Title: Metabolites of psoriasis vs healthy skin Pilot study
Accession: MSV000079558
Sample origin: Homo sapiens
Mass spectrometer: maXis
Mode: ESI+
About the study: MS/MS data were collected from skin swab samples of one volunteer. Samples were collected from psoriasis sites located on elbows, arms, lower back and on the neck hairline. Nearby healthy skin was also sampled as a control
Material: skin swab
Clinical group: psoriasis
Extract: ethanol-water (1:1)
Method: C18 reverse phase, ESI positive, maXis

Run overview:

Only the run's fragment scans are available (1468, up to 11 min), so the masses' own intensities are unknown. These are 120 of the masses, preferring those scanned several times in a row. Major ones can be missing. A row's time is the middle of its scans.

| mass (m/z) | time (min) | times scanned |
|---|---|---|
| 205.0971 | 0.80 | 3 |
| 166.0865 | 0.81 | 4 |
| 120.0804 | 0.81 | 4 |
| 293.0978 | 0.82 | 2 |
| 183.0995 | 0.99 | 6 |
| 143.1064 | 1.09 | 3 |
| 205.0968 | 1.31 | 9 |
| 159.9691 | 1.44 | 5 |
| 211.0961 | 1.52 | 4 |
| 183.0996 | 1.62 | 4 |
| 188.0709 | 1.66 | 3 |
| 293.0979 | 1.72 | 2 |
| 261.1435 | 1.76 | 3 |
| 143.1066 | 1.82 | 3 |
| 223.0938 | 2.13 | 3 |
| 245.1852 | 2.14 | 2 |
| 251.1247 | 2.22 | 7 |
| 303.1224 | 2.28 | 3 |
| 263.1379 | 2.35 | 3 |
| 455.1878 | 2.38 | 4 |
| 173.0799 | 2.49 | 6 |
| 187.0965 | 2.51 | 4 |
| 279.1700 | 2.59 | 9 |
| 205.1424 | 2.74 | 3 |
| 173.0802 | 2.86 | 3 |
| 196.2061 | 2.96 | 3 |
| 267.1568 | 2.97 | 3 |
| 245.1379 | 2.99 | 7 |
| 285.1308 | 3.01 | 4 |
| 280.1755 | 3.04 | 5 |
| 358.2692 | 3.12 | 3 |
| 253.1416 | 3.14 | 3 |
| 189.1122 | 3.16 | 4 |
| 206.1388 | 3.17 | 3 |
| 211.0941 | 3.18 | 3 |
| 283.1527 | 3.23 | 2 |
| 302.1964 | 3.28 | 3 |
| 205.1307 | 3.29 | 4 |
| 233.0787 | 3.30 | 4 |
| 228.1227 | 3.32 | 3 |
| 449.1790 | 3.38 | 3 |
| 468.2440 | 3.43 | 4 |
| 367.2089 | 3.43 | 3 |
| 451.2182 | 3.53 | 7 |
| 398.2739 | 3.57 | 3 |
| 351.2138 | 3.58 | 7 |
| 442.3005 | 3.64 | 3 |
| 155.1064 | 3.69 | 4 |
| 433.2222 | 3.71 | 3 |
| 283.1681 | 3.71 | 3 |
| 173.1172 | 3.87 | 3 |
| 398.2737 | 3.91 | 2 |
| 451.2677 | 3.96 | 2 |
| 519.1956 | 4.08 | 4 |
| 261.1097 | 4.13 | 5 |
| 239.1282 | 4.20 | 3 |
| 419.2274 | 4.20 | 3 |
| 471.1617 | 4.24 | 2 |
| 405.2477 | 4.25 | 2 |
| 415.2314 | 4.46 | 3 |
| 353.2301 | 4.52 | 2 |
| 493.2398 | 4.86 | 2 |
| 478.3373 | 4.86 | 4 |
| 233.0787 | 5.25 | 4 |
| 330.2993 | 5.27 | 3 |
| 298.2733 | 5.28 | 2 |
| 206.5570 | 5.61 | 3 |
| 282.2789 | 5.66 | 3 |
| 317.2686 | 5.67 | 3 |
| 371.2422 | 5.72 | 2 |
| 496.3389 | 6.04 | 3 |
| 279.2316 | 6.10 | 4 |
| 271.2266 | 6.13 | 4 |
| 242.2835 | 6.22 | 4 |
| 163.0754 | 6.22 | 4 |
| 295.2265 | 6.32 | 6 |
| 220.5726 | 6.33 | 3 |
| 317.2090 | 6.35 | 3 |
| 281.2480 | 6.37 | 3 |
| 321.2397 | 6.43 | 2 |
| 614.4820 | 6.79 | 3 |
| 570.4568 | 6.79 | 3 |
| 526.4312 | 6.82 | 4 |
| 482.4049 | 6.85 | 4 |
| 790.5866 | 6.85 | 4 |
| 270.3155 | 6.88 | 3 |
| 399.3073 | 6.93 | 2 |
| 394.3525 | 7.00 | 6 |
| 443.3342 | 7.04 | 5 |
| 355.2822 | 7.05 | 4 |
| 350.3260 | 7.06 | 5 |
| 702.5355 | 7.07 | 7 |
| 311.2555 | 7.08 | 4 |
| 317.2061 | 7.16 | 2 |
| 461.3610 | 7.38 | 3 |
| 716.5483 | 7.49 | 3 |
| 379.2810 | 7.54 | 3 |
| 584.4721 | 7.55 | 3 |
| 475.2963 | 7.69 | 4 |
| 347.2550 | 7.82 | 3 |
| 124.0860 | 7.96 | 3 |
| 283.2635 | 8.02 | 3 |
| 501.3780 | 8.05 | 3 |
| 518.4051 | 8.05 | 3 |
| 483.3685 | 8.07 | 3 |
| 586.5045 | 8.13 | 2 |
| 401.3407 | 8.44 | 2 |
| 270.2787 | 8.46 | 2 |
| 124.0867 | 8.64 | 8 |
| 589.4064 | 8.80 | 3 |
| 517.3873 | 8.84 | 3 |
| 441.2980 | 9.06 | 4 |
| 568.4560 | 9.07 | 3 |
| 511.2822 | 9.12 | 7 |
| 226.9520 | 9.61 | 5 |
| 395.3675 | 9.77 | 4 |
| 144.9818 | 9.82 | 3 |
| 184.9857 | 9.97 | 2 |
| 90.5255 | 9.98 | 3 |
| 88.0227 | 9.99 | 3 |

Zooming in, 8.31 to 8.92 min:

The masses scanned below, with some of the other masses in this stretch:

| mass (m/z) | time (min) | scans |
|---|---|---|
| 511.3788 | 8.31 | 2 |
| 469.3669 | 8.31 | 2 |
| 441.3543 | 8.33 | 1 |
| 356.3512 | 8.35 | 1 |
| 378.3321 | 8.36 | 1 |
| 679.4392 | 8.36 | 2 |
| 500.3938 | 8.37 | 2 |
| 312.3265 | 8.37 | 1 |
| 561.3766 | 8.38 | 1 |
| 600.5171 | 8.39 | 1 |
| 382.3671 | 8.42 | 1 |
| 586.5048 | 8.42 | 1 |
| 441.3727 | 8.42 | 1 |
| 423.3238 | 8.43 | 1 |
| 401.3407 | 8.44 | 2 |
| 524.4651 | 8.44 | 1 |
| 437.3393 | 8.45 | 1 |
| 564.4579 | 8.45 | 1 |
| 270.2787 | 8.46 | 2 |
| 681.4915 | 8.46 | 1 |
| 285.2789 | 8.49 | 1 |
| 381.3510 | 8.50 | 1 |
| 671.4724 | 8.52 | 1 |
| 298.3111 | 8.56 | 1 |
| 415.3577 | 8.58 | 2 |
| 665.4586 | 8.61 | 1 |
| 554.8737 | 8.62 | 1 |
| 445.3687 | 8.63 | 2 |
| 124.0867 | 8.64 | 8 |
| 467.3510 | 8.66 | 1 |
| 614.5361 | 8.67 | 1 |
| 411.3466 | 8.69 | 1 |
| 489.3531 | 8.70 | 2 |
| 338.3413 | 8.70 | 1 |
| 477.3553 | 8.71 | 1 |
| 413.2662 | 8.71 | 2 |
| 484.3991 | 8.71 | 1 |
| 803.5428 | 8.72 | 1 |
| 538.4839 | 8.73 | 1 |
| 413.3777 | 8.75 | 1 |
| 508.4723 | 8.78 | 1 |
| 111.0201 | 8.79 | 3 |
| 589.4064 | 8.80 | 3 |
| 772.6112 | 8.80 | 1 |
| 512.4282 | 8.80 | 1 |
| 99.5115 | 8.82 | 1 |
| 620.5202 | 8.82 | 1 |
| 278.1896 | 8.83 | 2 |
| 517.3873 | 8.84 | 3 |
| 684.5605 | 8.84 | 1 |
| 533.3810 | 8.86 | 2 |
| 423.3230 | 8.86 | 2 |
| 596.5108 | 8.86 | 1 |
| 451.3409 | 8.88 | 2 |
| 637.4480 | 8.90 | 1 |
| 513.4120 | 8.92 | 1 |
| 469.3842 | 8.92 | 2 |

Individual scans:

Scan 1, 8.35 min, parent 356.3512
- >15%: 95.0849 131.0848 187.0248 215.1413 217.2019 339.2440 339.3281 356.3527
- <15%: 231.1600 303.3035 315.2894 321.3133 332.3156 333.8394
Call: Mass differences fit H2O + NH3 to 321.3133. Fragments with one fitting formula: 95.0849 C7H11+.

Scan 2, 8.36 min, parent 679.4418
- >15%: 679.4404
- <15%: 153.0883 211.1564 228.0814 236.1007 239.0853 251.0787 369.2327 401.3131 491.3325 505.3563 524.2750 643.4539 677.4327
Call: Ion formula probably C36H64NaO10+. This ion alone may not settle the call.

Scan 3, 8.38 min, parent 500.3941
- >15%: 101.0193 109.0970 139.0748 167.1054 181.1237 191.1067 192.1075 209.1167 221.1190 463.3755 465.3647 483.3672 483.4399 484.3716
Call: Mass differences fit NH3 to 483.3672.

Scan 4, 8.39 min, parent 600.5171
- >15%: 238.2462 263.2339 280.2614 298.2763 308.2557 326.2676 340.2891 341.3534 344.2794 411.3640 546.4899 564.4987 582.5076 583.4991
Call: Mass differences fit H2O to 582.5076.

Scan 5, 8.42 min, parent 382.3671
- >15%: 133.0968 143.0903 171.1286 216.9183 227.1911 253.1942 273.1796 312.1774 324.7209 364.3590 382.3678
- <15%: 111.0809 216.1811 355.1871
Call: Fragments with one fitting formula: 133.0968 C5H13N2O2+, 111.0809 C7H11O+.

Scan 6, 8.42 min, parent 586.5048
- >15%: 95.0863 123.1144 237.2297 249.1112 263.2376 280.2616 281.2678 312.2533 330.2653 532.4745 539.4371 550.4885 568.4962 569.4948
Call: Ion formula probably C34H68NO6+.

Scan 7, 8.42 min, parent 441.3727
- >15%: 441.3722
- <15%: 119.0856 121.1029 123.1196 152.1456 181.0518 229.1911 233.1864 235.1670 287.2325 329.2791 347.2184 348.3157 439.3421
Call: Ion formula probably C30H49O2+. This scan alone may not settle the call.

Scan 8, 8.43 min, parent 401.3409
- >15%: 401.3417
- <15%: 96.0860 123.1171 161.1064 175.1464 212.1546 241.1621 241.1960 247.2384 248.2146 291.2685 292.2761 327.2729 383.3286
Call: Ion formula probably C27H45O2+.

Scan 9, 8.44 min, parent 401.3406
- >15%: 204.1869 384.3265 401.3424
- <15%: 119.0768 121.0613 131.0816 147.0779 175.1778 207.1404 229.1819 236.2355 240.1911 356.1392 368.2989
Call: Ion formula probably C27H45O2+. This scan alone may not settle the call.

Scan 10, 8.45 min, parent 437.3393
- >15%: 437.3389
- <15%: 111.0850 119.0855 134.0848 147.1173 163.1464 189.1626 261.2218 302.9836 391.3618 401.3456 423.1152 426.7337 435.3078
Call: Ion formula probably C28H46NaO2+. This ion alone may not settle the call.

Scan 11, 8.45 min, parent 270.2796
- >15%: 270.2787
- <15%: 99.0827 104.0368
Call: Ion formula probably C17H36NO+. This scan alone may not settle the call.

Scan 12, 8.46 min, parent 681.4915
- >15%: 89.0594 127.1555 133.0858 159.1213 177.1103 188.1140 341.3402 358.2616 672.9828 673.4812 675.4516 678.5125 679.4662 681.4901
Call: Fragments with one fitting formula: 133.0858 C6H13O3+, 89.0594 C4H9O2+. Commonly read as 133.0858 (polyethylene glycol unit), 89.0594 (polyethylene glycol unit), though other structures fit.

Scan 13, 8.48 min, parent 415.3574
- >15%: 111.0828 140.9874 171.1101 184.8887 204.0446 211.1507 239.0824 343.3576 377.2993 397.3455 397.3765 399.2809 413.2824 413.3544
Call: Ion formula probably C28H47O2+. Some main peaks are unassigned, so the spectrum may be mixed.

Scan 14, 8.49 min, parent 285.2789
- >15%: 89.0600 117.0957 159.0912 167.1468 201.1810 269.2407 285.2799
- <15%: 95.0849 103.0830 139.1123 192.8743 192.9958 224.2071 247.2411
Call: Likely formula C18H36O2 ([M+H]+, ion C18H37O2+).

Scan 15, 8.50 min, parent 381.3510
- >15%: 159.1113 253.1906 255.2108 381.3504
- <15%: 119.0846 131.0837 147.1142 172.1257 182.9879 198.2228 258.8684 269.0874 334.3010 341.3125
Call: Unknown.

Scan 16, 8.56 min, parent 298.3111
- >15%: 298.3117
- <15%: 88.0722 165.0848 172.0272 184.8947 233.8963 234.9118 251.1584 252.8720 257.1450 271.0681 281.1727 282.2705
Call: Ion formula probably C19H40NO+.

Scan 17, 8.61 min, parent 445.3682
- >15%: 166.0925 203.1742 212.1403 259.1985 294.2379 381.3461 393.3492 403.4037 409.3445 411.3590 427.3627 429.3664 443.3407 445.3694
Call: Ion formula probably C29H49O3+. Some main peaks are unassigned, so the spectrum may be mixed.

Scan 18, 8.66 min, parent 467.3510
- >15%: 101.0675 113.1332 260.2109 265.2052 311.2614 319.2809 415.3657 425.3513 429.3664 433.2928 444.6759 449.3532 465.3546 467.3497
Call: Ion formula probably C29H48NaO3+. This ion alone may not settle the call. Some main peaks are unassigned, so the spectrum may be mixed.

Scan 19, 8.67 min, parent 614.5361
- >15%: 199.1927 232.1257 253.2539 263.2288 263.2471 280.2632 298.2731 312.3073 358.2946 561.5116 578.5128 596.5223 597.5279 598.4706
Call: Composition C36H72NO6+; not identified further.

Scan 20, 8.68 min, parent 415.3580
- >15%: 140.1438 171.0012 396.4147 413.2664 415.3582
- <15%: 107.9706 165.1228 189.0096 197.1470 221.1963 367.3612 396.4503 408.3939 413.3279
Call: Fragments with one fitting formula: 165.1228 C6H17N2O3+, 140.1438 C9H18N+.

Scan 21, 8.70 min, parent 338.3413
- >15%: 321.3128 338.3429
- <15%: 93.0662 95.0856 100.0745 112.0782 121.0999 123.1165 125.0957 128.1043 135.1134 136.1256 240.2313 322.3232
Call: Ion formula probably C22H44NO+.

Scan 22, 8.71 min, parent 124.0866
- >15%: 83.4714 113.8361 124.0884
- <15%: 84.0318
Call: Ion formula probably C6H10N3+. This scan alone may not settle the call.

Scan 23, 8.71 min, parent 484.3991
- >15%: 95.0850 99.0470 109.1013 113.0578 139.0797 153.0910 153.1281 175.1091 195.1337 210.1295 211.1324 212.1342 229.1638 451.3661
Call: Fragments with one fitting formula: 109.1013 C8H13+, 95.0850 C7H11+.

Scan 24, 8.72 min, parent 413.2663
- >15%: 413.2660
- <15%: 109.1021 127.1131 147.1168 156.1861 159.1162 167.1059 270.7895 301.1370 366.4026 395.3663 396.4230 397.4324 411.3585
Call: Ion formula probably C24H38NaO4+.

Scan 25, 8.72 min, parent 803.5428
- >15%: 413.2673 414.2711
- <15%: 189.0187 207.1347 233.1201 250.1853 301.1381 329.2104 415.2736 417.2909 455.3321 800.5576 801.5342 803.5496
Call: Composition C48H76NaO8+; not identified further.
Peak assignments: 803.5496 precursor; 455.3321 C33H43O+; 329.2104 C21H29O3+; 207.1347 C11H20NaO2+

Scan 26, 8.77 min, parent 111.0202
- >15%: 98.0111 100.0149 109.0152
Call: Ion formula probably C2H8O3P+. This scan alone may not settle the call. Some main peaks are unassigned, so the spectrum may be mixed.

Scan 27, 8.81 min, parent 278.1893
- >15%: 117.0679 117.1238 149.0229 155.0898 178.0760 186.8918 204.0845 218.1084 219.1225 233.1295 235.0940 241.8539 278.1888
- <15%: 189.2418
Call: Composition C20H24N+; not identified further. This scan alone may not settle the call. Some main peaks are unassigned, so the spectrum may be mixed.

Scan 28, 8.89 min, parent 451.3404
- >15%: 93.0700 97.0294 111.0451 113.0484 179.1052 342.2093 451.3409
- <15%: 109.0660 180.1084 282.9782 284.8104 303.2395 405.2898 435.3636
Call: Fragments with one fitting formula: 93.0700 C7H9+.

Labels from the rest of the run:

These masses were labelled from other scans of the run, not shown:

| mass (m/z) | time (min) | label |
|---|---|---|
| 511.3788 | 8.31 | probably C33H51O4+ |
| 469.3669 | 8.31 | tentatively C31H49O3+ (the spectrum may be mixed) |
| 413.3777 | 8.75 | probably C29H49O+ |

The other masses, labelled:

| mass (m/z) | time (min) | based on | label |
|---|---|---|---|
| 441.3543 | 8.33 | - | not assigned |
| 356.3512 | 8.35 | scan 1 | not assigned |
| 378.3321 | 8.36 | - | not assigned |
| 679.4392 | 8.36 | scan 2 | tentatively C36H64NaO10+ |
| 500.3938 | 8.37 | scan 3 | not assigned |
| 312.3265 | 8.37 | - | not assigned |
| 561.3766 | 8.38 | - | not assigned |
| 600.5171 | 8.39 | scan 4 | not assigned |
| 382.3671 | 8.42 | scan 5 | not assigned |
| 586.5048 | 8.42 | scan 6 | tentatively C34H68NO6+ |
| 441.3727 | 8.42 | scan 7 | tentatively C30H49O2+ |
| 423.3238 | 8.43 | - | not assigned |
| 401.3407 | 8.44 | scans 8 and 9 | tentatively C27H45O2+ |
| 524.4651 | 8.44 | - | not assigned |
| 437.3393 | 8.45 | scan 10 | tentatively C28H46NaO2+ |
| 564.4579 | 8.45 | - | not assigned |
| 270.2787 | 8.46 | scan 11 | tentatively C17H36NO+ |
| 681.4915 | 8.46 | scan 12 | not assigned |
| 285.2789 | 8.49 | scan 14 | probably C18H36O2 [M+H]+ |
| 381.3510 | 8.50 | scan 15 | not assigned |
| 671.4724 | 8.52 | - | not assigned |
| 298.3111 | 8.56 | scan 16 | tentatively C19H40NO+ |
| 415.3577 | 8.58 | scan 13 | tentatively C28H47O2+ (the spectrum may be mixed) |
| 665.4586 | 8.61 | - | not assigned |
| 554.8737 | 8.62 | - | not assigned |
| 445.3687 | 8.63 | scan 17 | tentatively C29H49O3+ (the spectrum may be mixed) |
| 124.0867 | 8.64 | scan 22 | tentatively C6H10N3+ |
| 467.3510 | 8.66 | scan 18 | tentatively C29H48NaO3+ (the spectrum may be mixed) |
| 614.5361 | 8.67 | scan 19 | probably C36H72NO6+ |
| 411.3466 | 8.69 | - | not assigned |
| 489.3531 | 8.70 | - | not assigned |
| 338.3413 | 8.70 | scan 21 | tentatively C22H44NO+ |
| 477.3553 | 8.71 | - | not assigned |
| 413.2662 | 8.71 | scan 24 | tentatively C24H38NaO4+ |
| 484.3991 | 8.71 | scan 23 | not assigned |
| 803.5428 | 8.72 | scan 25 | C48H76NaO8+ |
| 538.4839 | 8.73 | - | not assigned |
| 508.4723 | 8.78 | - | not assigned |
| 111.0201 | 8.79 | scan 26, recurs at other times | tentatively C2H8O3P+ (the spectrum may be mixed) (perhaps background, or a peak's tail) |
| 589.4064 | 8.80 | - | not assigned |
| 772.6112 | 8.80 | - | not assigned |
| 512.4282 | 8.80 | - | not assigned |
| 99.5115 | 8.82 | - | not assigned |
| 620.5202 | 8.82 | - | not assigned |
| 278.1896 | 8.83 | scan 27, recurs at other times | probably C20H24N+ (the spectrum may be mixed) (perhaps background, or a peak's tail) |
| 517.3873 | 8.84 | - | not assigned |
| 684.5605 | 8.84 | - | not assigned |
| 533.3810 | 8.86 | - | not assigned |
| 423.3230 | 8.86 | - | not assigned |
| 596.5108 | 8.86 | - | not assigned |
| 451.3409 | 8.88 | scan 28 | not assigned |
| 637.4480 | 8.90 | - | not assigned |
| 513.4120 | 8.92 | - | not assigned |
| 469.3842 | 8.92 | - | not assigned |